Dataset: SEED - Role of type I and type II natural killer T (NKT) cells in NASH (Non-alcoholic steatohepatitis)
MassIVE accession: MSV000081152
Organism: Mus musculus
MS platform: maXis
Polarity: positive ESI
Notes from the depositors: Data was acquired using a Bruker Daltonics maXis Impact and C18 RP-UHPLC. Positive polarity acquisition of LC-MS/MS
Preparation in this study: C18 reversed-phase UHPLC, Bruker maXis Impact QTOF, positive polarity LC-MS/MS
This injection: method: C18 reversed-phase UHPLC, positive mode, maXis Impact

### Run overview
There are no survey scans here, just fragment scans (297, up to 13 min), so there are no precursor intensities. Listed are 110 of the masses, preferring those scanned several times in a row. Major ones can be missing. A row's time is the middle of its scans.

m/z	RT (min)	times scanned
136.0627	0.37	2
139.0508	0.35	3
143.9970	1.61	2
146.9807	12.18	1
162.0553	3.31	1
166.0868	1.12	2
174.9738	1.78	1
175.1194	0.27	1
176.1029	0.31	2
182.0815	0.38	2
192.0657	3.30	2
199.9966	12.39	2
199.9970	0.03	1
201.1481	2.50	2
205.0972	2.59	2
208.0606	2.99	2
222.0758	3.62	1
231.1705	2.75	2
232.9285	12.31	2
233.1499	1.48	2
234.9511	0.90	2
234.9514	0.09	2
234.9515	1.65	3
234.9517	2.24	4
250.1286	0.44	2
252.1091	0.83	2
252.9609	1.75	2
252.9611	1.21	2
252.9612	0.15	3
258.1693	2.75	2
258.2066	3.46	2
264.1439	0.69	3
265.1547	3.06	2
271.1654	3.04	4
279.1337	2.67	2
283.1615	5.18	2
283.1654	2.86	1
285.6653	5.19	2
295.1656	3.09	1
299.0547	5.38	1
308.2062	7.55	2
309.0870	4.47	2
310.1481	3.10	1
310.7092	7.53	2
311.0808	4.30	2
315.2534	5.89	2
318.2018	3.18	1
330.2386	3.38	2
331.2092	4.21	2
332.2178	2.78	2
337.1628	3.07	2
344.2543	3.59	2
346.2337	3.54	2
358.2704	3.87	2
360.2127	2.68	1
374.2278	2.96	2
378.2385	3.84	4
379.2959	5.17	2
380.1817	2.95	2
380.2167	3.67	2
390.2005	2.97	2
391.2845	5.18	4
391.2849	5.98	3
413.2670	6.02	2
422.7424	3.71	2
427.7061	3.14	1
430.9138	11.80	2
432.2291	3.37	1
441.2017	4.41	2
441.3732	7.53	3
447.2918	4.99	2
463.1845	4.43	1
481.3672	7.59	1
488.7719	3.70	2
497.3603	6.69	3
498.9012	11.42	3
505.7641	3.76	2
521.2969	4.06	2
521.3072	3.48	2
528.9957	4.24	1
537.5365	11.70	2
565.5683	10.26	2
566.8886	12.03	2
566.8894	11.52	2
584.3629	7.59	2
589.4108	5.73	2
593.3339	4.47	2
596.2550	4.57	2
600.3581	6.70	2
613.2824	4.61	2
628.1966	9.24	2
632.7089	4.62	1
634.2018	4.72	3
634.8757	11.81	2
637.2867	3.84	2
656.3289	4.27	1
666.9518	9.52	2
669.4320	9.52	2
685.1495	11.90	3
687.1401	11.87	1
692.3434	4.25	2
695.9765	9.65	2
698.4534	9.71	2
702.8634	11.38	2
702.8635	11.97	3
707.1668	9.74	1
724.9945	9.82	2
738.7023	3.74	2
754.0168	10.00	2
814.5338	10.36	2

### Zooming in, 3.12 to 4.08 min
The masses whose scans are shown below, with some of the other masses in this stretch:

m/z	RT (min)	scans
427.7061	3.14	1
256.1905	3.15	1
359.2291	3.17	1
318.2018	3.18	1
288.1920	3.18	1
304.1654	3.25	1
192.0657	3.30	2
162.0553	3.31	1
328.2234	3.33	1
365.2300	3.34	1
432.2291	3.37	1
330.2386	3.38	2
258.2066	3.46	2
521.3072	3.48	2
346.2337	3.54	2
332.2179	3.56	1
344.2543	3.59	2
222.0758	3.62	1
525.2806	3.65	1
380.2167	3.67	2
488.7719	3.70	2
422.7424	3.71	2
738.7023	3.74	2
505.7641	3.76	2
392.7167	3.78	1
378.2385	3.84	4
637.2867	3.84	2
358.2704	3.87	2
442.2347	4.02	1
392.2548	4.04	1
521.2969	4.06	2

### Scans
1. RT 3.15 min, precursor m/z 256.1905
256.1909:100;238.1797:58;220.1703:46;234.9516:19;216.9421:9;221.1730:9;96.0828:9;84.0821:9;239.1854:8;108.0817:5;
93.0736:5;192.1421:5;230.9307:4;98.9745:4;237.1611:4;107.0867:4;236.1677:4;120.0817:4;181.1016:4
Composition C14H26NO3+; not identified further. This scan alone may not settle the call.

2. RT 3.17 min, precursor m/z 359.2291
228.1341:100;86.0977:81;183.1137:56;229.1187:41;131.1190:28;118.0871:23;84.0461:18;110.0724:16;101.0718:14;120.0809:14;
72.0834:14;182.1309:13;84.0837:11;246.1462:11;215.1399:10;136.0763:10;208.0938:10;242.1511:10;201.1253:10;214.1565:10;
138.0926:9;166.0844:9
Likely formula C16H30N4O5 ([M+H]+, ion C16H31N4O5+). Estimated probability 0.99. Class: Carboxylic acids and derivatives.
Fragment ions: 86.0977 = C5H12N+ | 101.0718 = C4H9N2O+ | 110.0724 = C5H8N3+ | 118.0871 = C5H12NO2+ | 120.0809 = C8H10N+ | 131.1190 = C6H15N2O+ | 136.0763 = C8H10NO+ | 138.0926 = C8H12NO+ | 183.1137 = C9H15N2O2+ | 208.0938 = C6H14N3O5+ | 214.1565 = C10H20N3O2+ | 215.1399 = C10H19N2O3+ | 229.1187 = C10H17N2O4+ | 242.1511 = C11H20N3O3+ | 246.1462 = C10H20N3O4+
Chance of each structure for C16H30N4O5 [M+H]+: Ile-Gln-Val, CCC(C)C(N)C(=O)NC(CCC(N)=O)C(=O)NC(C(=O)O)C(C)C: 19% | Leu-Gln-Val, CC(C)CC(N)C(=O)NC(CCC(N)=O)C(=O)NC(C(=O)O)C(C)C: 9% | something else: 72%

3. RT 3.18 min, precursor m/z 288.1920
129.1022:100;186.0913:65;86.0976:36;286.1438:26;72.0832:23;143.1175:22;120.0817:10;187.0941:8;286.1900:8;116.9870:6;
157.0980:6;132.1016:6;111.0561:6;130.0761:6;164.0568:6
Likely formula C13H25N3O4 ([M+H]+, ion C13H26N3O4+). This scan alone may not settle the call. Estimated probability 0.74.
Fragment ions: 86.0976 = C5H12N+ | 111.0561 = C5H7N2O+ | 120.0817 = C8H10N+ | 129.1022 = C6H13N2O+ | 132.1016 = C6H14NO2+ | 143.1175 = C7H15N2O+ | 157.0980 = C7H13N2O2+
Chance of each structure for C13H25N3O4 [M+H]+: Gly-Ile-Val, CCC(C)C(NC(=O)CN)C(=O)NC(C(=O)O)C(C)C: 11% | Gly-Val-Ile, CCC(C)C(NC(=O)C(NC(=O)CN)C(C)C)C(=O)O: 8% | Val-Gly-Ile, CCC(C)C(NC(=O)CNC(=O)C(N)C(C)C)C(=O)O: 7% | Gly-Leu-Val, CC(C)CC(NC(=O)CN)C(=O)NC(C(=O)O)C(C)C: 3% | something else: 71%

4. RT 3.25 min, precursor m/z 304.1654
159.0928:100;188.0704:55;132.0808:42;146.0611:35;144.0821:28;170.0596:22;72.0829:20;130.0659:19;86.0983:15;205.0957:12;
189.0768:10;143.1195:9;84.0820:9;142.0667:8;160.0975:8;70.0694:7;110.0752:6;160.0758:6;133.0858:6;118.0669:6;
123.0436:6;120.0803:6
Tentatively Val-trp, CC(C)C(N)C(=O)NC(Cc1c[nH]c2ccccc12)C(=O)O or a related isomer (C16H21N3O3, [M+H]+). Estimated probability 0.60. Class: Carboxylic acids and derivatives.
Fragment ions: 84.0820 = C5H10N+ | 120.0803 = C8H10N+ | 130.0659 = C9H8N+ | 132.0808 = C9H10N+ | 144.0821 = C10H10N+ | 146.0611 = C9H8NO+ | 159.0928 = C10H11N2+ | 160.0758 = C10H10NO+ | 188.0704 = C11H10NO2+

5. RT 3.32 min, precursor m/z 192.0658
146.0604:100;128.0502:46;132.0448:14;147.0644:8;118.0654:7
[M+H]+ of C10H9NO3, probably (2-oxo-2,3-dihydro-1H-indol-3-yl)acetic acid, O=C(O)CC1C(O)=Nc2ccccc21. Estimated probability 0.88.
Fragment ions: 118.0654 = C8H8N+ (C2H2O3 lost) | 128.0502 = C9H6N+ (CH2O2 + H2O lost) | 132.0448 = C8H6NO+ (piece *C1C(O)=Nc2ccccc21) | 146.0604 = C9H8NO+ (CH2O2 lost)
Chance of each structure for C10H9NO3 [M+H]+: (2-oxo-2,3-dihydro-1H-indol-3-yl)acetic acid, O=C(O)CC1C(O)=Nc2ccccc21: 88% | something else: 12%

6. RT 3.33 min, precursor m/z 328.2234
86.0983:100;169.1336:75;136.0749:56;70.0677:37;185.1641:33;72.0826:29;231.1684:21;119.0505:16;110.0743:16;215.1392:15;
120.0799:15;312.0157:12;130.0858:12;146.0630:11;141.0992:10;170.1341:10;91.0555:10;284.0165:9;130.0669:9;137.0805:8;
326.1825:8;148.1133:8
Composition C16H30N3O4+; not identified further. This scan alone may not settle the call.

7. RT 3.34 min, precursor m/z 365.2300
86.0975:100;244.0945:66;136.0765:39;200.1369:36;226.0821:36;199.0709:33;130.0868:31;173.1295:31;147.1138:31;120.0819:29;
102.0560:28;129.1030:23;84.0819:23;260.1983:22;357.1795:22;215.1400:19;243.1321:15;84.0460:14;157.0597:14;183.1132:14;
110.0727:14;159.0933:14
Small ions: 173.1295 C8H17N2O2+, 147.1138 C6H15N2O2+, 136.0765 C8H10NO+, 130.0868 C6H12NO2+, 129.1030 C6H13N2O+.

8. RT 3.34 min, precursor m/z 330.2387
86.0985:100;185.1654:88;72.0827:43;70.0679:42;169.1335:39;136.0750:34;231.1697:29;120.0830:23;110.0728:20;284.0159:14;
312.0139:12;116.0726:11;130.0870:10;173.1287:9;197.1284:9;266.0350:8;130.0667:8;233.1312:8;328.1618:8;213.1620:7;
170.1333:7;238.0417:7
Composition C16H32N3O4+; not identified further. This scan alone may not settle the call. Some main peaks are unassigned, so the spectrum may be mixed.

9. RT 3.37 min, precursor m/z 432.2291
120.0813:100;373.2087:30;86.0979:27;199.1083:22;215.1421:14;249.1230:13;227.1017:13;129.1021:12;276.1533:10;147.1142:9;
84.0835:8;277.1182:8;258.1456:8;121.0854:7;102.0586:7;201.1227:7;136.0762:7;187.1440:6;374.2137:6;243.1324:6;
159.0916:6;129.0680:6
Small ions: 136.0762 C8H10NO+, 120.0813 C8H10N+.

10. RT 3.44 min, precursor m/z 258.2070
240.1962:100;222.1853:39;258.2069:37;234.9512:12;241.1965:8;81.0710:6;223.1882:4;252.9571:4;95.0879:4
Likely formula C14H27NO3 ([M+H]+, ion C14H28NO3+). This scan alone may not settle the call. Estimated probability 0.79.
Fragment ions: 81.0710 = C6H9+ | 222.1853 = C14H24NO+ (2 H2O lost) | 240.1962 = C14H26NO2+ (H2O lost) | 258.2069 = C14H28NO3+ precursor
Chance of each structure for C14H27NO3 [M+H]+: CC1NC(CCCCCCCC(=O)O)CCC1O: 10% | something else: 90%

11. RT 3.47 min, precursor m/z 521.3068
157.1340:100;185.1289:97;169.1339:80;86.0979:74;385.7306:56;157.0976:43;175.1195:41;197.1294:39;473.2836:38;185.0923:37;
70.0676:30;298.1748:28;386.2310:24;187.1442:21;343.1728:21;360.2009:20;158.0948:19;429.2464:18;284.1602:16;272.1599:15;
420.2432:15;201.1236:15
Small ions: 169.1339 C9H17N2O+, 157.1340 C8H17N2O+, 157.0976 C7H13N2O2+.

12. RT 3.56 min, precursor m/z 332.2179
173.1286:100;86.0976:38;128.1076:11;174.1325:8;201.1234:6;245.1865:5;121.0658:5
Likely formula C15H29N3O5 ([M+H]+, ion C15H30N3O5+). Estimated probability 0.90. Class: Carboxylic acids and derivatives. This scan alone may not settle the call.
Fragment ions: 86.0976 = C5H12N+ | 121.0658 = C8H9O+ | 128.1076 = C7H14NO+ | 173.1286 = C8H17N2O2+ | 201.1234 = C9H17N2O3+ | 245.1865 = C12H25N2O3+ (C3H5NO2 lost)
Chance of each structure for C15H29N3O5 [M+H]+: Ser-Leu-Leu, CC(C)CC(NC(=O)C(CC(C)C)NC(=O)C(N)CO)C(=O)O: 6% | Ser-Leu-Ile, CCC(C)C(NC(=O)C(CC(C)C)NC(=O)C(N)CO)C(=O)O: 4% | Ser-Ile-Ile, CCC(C)C(NC(=O)C(NC(=O)C(N)CO)C(C)CC)C(=O)O: 4% | Ser-Ile-Leu, CCC(C)C(NC(=O)C(N)CO)C(=O)NC(CC(C)C)C(=O)O: 3% | something else: 83%

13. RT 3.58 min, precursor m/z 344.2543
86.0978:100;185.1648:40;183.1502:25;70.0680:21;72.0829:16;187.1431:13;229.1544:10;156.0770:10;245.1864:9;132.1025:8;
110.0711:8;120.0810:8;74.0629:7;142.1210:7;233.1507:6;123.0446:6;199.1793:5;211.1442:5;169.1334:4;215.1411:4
Likely formula C17H33N3O4 ([M+H]+, ion C17H34N3O4+).

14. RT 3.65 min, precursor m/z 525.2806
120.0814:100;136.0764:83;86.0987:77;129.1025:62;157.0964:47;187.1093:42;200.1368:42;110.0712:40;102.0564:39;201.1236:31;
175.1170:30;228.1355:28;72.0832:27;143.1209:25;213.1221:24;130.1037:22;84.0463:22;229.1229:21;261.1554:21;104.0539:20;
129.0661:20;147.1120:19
Small ions: 136.0764 C8H10NO+, 129.1025 C6H13N2O+, 129.0661 C5H9N2O2+, 120.0814 C8H10N+, 110.0712 C5H8N3+.

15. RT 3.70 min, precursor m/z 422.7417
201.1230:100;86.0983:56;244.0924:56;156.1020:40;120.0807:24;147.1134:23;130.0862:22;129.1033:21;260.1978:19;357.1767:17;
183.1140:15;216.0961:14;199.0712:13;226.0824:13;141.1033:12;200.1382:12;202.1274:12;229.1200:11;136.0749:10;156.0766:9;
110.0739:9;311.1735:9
Small ions: 147.1134 C6H15N2O2+, 141.1033 C7H13N2O+, 129.1033 C6H13N2O+, 120.0807 C8H10N+.

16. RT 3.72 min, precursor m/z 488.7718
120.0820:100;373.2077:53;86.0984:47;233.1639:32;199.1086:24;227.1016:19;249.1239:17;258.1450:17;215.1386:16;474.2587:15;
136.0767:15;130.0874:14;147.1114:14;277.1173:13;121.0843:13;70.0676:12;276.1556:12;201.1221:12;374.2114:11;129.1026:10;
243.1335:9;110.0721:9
Small ions: 136.0767 C8H10NO+, 129.1026 C6H13N2O+, 110.0721 C5H8N3+.

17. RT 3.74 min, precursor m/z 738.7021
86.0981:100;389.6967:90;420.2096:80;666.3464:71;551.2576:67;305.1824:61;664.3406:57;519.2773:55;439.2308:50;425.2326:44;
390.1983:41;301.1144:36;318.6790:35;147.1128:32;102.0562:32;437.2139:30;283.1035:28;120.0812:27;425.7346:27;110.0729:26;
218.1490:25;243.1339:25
Small ions: 120.0812 C8H10N+.

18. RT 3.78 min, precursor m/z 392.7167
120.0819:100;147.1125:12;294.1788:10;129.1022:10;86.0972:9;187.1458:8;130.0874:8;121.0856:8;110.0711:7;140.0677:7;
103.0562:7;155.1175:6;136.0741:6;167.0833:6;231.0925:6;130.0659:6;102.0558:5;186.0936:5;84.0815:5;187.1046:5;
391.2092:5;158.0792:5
Small ions: 130.0659 C9H8N+, 102.0558 C4H8NO2+, 86.0972 C5H12N+, 84.0815 C5H10N+.

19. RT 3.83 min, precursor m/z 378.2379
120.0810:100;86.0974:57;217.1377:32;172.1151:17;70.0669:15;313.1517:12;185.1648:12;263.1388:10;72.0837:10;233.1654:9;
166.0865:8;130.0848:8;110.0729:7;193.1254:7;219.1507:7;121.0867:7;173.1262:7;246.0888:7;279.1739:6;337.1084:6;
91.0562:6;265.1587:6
Tentatively Phe-Leu-Val, CC(C)CC(NC(=O)C(N)Cc1ccccc1)C(=O)NC(C(=O)O)C(C)C or a related isomer (C20H31N3O4, [M+H]+). Estimated probability 0.52.
Fragment ions: 86.0974 = C5H12N+ | 120.0810 = C8H10N+ | 166.0865 = C9H12NO2+ | 185.1648 = C10H21N2O+ | 219.1507 = C13H19N2O+ | 233.1654 = C14H21N2O+

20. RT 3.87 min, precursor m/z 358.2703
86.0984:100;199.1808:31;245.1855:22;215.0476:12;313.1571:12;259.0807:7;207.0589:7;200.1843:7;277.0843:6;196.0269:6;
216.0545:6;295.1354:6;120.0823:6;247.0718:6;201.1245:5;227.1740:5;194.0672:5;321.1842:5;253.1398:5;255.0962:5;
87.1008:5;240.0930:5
Composition C18H36N3O4+; not identified further. This scan alone may not settle the call. Some main peaks are unassigned, so the spectrum may be mixed.

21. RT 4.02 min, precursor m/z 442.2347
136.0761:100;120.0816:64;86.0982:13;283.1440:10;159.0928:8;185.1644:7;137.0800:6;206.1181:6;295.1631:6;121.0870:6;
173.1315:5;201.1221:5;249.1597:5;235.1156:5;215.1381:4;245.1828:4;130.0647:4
Likely formula C24H31N3O5 ([M+H]+, ion C24H32N3O5+). Estimated probability 0.95.
Fragment ions: 120.0816 = C8H10N+ | 130.0647 = C9H8N+ | 136.0761 = C8H10NO+ | 159.0928 = C10H11N2+ | 206.1181 = C12H16NO2+
Chance of each structure for C24H31N3O5 [M+H]+: Tyr-Phe-Leu, CC(C)CC(NC(=O)C(Cc1ccccc1)NC(=O)C(N)Cc1ccc(O)cc1)C(=O)O: 9% | Phe-Tyr-Leu, CC(C)CC(NC(=O)C(Cc1ccc(O)cc1)NC(=O)C(N)Cc1ccccc1)C(=O)O: 8% | Phe-Tyr-Ile, CCC(C)C(NC(=O)C(Cc1ccc(O)cc1)NC(=O)C(N)Cc1ccccc1)C(=O)O: 6% | Tyr-Phe-Ile, CCC(C)C(NC(=O)C(Cc1ccccc1)NC(=O)C(N)Cc1ccc(O)cc1)C(=O)O: 4% | something else: 73%

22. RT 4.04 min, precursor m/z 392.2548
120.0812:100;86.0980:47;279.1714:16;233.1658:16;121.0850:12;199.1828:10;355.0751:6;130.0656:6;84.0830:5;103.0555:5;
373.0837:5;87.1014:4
Likely formula C21H33N3O4 ([M+H]+, ion C21H34N3O4+). Estimated probability 0.99.
Fragment ions: 103.0555 = C8H7+ | 120.0812 = C8H10N+ | 130.0656 = C9H8N+ | 233.1658 = C14H21N2O+ | 279.1714 = C15H23N2O3+
Chance of each structure for C21H33N3O4 [M+H]+: Leu-Leu-Phe, CC(C)CC(N)C(=O)NC(CC(C)C)C(=O)NC(Cc1ccccc1)C(=O)O: 23% | Ile-Leu-Phe, CCC(C)C(N)C(=O)NC(CC(C)C)C(=O)NC(Cc1ccccc1)C(=O)O: 4% | Leu-Ile-Phe, CCC(C)C(NC(=O)C(N)CC(C)C)C(=O)NC(Cc1ccccc1)C(=O)O: 3% | something else: 70%

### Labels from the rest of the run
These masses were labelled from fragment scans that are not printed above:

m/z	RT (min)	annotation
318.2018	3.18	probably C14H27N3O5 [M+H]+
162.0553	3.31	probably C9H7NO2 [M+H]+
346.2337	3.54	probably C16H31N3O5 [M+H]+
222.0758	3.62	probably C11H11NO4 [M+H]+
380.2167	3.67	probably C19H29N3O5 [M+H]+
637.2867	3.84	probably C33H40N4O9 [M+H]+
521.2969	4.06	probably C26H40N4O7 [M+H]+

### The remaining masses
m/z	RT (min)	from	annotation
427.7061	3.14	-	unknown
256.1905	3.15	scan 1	probably C14H26NO3+
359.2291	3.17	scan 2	probably C16H30N4O5 [M+H]+
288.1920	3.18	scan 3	probably C13H25N3O4 [M+H]+
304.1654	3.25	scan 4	tentatively Val-trp or an isomer, C16H21N3O3 [M+H]+
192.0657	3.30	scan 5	likely (2-oxo-2,3-dihydro-1H-indol-3-yl)acetic acid, C10H9NO3 [M+H]+
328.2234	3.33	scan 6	probably C16H30N3O4+
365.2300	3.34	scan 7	unknown
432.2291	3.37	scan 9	unknown
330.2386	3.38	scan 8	probably C16H32N3O4+ (the spectrum may be mixed)
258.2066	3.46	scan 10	probably C14H27NO3 [M+H]+
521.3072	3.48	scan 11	unknown
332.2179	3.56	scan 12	probably C15H29N3O5 [M+H]+
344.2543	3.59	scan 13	probably C17H33N3O4 [M+H]+
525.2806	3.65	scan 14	unknown
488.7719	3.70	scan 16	unknown
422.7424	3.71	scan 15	unknown
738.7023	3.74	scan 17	unknown
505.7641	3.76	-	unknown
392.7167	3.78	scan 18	unknown
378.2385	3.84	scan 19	tentatively Phe-Leu-Val or an isomer, C20H31N3O4 [M+H]+
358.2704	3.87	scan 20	probably C18H36N3O4+ (the spectrum may be mixed)
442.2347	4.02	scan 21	probably C24H31N3O5 [M+H]+
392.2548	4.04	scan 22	probably C21H33N3O4 [M+H]+